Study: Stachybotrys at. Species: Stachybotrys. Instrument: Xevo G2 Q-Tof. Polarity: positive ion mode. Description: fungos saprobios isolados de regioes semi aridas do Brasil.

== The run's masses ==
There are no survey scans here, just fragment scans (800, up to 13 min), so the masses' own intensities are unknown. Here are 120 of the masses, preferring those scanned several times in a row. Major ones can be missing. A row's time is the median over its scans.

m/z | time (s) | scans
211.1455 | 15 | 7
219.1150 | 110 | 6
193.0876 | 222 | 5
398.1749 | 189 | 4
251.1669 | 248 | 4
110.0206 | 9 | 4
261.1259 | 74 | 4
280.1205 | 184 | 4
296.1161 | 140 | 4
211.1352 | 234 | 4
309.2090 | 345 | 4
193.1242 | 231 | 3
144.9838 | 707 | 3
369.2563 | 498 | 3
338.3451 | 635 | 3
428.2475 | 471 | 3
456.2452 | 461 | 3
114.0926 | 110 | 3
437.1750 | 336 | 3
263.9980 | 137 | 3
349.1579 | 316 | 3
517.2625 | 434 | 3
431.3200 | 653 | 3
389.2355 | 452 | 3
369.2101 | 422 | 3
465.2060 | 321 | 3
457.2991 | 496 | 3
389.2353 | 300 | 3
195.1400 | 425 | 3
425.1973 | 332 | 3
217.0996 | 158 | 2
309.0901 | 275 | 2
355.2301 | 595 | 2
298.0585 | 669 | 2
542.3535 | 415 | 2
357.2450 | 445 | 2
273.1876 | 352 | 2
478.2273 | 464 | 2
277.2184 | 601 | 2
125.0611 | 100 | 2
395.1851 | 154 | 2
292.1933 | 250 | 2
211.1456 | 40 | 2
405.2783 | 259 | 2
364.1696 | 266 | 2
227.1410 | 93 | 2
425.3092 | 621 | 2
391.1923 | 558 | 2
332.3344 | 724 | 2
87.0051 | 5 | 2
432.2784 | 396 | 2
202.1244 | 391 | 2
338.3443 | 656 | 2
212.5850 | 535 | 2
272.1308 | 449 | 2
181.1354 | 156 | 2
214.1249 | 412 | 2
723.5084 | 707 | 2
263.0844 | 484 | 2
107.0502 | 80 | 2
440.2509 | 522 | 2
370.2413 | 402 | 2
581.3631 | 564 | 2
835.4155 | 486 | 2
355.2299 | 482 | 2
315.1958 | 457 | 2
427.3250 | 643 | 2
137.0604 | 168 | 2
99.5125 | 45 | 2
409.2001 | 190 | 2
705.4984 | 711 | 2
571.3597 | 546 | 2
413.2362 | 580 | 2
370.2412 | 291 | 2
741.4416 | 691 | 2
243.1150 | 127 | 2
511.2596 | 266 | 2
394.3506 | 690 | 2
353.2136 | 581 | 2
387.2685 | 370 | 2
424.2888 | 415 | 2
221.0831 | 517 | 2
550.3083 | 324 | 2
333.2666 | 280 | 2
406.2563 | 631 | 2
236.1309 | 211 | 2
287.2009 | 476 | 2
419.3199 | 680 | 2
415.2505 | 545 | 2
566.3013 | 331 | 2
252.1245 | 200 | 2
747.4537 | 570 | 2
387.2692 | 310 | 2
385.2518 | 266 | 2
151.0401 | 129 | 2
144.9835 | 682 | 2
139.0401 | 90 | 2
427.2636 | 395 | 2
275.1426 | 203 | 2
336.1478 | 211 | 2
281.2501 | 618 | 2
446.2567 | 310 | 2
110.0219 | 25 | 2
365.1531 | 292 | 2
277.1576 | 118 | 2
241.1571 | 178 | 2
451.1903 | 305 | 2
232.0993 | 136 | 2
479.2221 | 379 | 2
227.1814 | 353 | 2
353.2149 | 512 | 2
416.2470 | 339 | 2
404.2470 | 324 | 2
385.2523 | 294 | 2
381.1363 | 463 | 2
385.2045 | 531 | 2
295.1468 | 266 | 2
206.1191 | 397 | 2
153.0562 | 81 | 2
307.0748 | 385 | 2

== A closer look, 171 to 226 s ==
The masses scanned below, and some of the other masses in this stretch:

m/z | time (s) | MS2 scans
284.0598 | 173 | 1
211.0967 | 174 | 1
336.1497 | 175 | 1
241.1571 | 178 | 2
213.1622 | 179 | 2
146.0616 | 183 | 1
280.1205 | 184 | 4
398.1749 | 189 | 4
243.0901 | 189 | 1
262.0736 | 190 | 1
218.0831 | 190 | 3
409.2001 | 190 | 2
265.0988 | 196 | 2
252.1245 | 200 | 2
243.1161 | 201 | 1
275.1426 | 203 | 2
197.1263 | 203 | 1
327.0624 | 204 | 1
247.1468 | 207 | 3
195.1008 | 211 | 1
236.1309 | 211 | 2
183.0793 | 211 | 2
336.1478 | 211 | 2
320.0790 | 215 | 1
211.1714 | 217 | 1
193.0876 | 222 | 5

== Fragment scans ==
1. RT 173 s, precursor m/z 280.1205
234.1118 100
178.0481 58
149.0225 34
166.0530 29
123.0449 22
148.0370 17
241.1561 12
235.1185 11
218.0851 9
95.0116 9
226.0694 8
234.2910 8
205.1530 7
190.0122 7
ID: Precursor loses CH2O2 to 234.1118. Ion C14H18NO5+, likely [M+H]+ of C14H17NO5; structure open.

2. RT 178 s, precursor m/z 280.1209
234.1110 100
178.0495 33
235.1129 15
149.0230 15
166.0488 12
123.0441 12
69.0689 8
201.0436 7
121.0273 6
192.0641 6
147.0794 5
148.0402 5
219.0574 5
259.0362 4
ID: Assigned product ions: 234.1110 C13H16NO3+, 178.0495 C9H8NO3+, 149.0230 C8H5O3+. Ion C14H18NO5+, likely [M+H]+ of C14H17NO5; structure open. Class: Carboxylic acids and derivatives.

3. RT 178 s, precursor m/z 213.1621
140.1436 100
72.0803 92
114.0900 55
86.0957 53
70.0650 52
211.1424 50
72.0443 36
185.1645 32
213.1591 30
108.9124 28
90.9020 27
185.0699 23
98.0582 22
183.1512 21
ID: Assigned product ions: 140.1436 C9H18N+, 114.0900 C6H12NO+, 86.0957 C5H12N+, 72.0803 C4H10N+, 72.0443 C3H6NO+, 70.0650 C4H8N+. The ion is C11H21N2O2+.
Structure candidates, most likely first:
  Valylleucine, CC(C)CC(NC(=O)C(N)C(C)C)C(=O)O as [M+H-H2O]+: 10%
  3-[(2S)-butan-2-yl]-6-propan-2-ylpiperazine-2,5-dione, CCC(C)C1NC(=O)C(C(C)C)NC1=O as [M+H]+: 4%
  something else: 86%

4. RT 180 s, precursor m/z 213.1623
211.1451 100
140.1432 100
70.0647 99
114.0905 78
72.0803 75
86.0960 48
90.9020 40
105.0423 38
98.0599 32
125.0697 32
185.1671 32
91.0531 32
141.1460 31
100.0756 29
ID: The ion is C11H21N2O2+.

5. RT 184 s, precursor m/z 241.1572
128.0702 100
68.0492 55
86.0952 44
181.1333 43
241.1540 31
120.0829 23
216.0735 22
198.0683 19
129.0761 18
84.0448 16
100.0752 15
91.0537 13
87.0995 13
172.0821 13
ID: Precursor loses C2H4O2 to 181.1333. Ion C12H21N2O3+, likely [M+H]+ of C12H20N2O3; structure open. Class: Carboxylic acids and derivatives.
Structure candidates for C12H20N2O3 [M+H]+, most likely first:
  Methylcordysinin A, COC1CCC2C(=O)NC(CC(C)C)C(=O)N12: 19%
  Gallaecimonamide B, COC12CCCN1C(=O)C(CC(C)C)NC2=O: 14%
  CCC(C)C1NC(=O)C2CCC(OC)N2C1=O (in silico): 7%
  something else: 60%

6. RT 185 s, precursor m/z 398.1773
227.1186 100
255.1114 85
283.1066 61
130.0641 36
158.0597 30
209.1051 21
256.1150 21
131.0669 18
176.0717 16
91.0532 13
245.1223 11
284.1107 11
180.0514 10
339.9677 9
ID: Ion formula probably C21H24N3O5+. A better scan would help confirm this.

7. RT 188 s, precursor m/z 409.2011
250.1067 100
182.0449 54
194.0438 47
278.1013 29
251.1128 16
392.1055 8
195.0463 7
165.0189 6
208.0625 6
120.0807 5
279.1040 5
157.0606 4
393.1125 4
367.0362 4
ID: Ion formula probably C23H30NaO5+. Another ion of the same compound would help confirm this. Some main peaks are unassigned, so the spectrum may be mixed.

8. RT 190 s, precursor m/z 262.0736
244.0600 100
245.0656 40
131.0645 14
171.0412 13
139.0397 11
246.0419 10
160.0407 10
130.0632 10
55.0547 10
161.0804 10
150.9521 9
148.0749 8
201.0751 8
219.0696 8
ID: Precursor loses H2O to 244.0600. Ion C13H12NO5+, likely [M+H]+ of C13H11NO5; structure open.
Structure candidates for C13H11NO5 [M+H]+, most likely first:
  Oxolinic acid, CCn1cc(C(=O)O)c(=O)c2cc3c(cc21)OCO3: 34%
  something else: 66%

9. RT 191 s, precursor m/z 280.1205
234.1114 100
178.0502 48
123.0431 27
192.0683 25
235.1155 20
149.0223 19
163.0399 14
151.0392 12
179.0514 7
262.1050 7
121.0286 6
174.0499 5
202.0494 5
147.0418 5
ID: Ion C14H18NO5+, likely [M+H]+ of C14H17NO5; structure open.

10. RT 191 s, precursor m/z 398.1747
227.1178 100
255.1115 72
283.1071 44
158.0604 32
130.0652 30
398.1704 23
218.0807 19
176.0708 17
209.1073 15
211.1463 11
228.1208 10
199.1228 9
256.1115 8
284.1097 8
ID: Ion formula probably C21H24N3O5+.

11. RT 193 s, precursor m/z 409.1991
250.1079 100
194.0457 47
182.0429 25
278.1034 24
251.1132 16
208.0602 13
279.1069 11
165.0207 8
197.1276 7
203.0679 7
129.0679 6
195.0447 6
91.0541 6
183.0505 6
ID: By mass alone: 91.0541 C7H7+.

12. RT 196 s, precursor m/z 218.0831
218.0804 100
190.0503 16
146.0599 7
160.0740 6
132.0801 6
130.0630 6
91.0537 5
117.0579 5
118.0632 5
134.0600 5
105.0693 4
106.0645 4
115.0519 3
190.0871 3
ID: Precursor loses C2H4 to 190.0503, C3H2O3 to 132.0801. The ion is C12H12NO3+.

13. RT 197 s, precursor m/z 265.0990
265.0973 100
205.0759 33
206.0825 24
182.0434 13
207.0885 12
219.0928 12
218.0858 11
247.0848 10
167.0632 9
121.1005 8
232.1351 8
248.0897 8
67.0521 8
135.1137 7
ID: Precursor loses H2O to 247.0848, C2H4O2 to 205.0759. Ion formula probably C16H13N2O2+.

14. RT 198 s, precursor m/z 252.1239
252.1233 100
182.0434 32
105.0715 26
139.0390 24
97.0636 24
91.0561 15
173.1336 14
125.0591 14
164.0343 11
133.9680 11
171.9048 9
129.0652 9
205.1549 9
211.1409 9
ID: Ion formula probably C13H18NO4+. This spectrum alone may not be enough to confirm it.

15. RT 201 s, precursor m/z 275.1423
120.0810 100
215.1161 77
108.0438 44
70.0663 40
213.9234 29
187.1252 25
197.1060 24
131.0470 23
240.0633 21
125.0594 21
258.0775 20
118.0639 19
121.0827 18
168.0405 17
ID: Peaks explained: 215.1161 C13H15N2O+, 120.0810 C8H10N+, 108.0438 C6H6NO+. Ion C15H19N2O3+, likely [M+H]+ of C15H18N2O3; structure open.

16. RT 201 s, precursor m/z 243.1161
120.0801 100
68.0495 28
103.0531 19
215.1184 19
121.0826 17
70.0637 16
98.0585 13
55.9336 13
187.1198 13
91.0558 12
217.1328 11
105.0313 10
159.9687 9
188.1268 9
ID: Precursor loses CO to 215.1184. Ion formula probably C14H15N2O2+.

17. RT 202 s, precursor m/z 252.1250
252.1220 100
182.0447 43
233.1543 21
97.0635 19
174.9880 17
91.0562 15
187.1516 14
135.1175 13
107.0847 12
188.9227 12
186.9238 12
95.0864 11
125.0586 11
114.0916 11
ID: Ion formula probably C13H18NO4+.

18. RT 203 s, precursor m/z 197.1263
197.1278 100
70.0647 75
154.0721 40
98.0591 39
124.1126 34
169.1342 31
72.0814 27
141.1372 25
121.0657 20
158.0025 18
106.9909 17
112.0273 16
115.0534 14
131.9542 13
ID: By mass alone: 141.1372 C8H17N2+, 72.0814 C4H10N+, 70.0647 C4H8N+.

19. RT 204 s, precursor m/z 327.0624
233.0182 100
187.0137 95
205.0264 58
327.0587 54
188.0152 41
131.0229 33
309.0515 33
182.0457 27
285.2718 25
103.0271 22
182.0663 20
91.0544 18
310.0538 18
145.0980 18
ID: By mass alone: 91.0544 C7H7+.

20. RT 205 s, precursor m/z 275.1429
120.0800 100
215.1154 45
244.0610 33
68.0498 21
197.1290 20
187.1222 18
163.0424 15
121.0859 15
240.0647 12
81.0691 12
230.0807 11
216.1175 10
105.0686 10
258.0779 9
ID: Ion formula probably C15H19N2O3+. A better scan would help confirm this.

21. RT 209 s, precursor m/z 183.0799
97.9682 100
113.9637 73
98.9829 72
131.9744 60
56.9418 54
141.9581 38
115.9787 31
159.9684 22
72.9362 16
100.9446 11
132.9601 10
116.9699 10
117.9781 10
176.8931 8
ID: Ion formula probably C6H16O4P+. This spectrum alone may not be enough to confirm it. Some main peaks are unassigned, so the spectrum may be mixed.

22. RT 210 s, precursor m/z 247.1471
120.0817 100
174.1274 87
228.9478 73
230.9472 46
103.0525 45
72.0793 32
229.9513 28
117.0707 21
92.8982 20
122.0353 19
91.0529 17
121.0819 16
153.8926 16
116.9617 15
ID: Fragment formulas: 174.1274 C12H16N+, 117.0707 C9H9+, 91.0529 C7H7+. Ion formula probably C14H19N2O2+. Some main peaks are unassigned, so the spectrum may be mixed.

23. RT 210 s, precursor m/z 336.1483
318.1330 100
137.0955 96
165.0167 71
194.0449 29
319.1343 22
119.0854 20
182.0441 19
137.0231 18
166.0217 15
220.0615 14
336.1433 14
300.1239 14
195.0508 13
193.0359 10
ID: Precursor loses H2O to 318.1330, 2 H2O to 300.1239. Ion formula probably C17H22NO6+.

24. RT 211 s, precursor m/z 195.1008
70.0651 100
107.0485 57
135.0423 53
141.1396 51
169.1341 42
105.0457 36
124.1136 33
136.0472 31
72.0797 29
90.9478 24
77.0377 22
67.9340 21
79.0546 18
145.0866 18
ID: By mass alone: 79.0546 C6H7+, 72.0797 C4H10N+, 70.0651 C4H8N+.

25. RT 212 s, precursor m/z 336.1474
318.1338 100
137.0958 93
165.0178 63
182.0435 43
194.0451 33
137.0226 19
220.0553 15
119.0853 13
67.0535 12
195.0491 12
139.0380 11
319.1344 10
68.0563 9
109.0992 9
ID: Ion formula probably C17H22NO6+.

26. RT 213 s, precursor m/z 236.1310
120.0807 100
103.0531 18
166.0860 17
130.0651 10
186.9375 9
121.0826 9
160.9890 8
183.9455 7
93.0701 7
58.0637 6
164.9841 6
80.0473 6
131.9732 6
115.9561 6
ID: Tentatively Phe-C4:0, CCCC(=O)NC(Cc1ccccc1)C(=O)O or a related isomer (C13H17NO3, [M+H]+). Class: Carboxylic acids and derivatives.
Structure candidates for C13H17NO3 [M+H]+, most likely first:
  Phe-C4:0, CCCC(=O)NC(Cc1ccccc1)C(=O)O: 43%
  2-(2-methylpropanoylamino)-3-phenylpropanoic acid, CC(C)C(=O)NC(Cc1ccccc1)C(=O)O: 6%
  something else: 51%

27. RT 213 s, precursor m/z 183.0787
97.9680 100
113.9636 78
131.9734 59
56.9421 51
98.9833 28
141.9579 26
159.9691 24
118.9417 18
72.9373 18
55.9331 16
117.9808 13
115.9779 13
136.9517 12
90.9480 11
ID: Ion formula probably C6H16O4P+. This spectrum alone may not be enough to confirm it. Some main peaks are unassigned, so the spectrum may be mixed.

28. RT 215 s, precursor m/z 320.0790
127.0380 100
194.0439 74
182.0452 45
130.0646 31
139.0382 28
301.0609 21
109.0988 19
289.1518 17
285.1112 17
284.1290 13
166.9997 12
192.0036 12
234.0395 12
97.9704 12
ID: By mass alone: 130.0646 C9H8N+.

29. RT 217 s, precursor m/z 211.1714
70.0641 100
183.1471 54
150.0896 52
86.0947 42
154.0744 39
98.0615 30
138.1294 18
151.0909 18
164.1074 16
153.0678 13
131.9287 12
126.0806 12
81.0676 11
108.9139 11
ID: No annotation.

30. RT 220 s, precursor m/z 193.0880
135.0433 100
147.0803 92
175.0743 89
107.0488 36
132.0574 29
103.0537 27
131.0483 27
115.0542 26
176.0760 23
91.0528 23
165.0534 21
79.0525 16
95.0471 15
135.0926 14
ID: The ion is C11H13O3+.

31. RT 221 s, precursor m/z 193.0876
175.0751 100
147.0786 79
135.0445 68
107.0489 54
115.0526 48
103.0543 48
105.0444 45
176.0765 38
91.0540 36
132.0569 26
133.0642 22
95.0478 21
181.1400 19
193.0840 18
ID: Precursor loses H2O to 175.0751, C2H4O2 to 133.0642. Fragment formulas: 175.0751 C11H11O2+, 135.0445 C8H7O2+, 133.0642 C9H9O+, 107.0489 C7H7O+, 103.0543 C8H7+, 91.0540 C7H7+. The ion is C11H13O3+.

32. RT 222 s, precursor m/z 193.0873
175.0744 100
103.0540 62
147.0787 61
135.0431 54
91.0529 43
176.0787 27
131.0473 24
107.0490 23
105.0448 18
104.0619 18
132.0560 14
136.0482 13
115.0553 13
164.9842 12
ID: Precursor loses H2O to 175.0744, CH2O2 to 147.0787. Ion C11H13O3+, likely [M+H]+ of C11H12O3; structure open.

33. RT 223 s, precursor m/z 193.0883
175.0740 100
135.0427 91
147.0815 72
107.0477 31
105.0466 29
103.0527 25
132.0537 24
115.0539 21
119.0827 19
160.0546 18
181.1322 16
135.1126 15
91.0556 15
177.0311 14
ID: Precursor loses CH2O2 to 147.0815. Ion C11H13O3+, likely [M+H]+ of C11H12O3; structure open.

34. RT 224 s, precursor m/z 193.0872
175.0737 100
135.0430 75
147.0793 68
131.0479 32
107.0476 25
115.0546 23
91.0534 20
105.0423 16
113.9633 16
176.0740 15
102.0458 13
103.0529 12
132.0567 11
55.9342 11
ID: Precursor loses H2O to 175.0737, CH2O2 to 147.0793. Fragments: 147.0793 C10H11O+, 135.0430 C8H7O2+, 131.0479 C9H7O+, 115.0546 C9H7+, 91.0534 C7H7+. The ion is C11H13O3+.
Structure candidates for C11H12O3 [M+H]+, most likely first:
  Dehydrozingerone, COc1cc(C=CC(C)=O)ccc1O: 24%
  8-methoxy-3-methyl-3,4-dihydro-1H-2-benzopyran-1-one, COc1cccc2c1C(=O)OC(C)C2: 3%
  something else: 73%

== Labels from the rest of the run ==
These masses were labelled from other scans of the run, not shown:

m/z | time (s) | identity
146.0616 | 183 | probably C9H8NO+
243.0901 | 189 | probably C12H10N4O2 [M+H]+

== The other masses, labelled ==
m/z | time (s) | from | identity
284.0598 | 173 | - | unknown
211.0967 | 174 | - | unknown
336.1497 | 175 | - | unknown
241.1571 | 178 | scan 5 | probably C12H20N2O3 [M+H]+
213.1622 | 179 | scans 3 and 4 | C11H21N2O2+
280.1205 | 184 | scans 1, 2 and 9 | probably C14H17NO5 [M+H]+
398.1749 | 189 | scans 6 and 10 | tentatively C21H24N3O5+
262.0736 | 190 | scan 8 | probably C13H11NO5 [M+H]+
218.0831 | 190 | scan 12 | probably C12H12NO3+
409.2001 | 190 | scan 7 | tentatively C23H30NaO5+ (the spectrum may be mixed)
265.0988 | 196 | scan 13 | tentatively C16H13N2O2+
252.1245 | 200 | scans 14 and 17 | tentatively C13H18NO4+
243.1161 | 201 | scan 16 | tentatively C14H15N2O2+
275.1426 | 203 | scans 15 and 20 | probably C15H18N2O3 [M+H]+
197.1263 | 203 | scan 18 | unknown
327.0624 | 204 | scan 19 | unknown
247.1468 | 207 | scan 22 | tentatively C14H19N2O2+ (the spectrum may be mixed)
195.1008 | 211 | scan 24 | unknown
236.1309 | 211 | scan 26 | tentatively Phe-C4:0 or an isomer, C13H17NO3 [M+H]+
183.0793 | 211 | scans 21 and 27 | tentatively C6H16O4P+ (the spectrum may be mixed)
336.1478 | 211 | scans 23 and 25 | tentatively C17H22NO6+
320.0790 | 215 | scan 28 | unknown
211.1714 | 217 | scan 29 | unknown
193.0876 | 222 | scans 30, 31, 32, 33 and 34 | probably C11H12O3 [M+H]+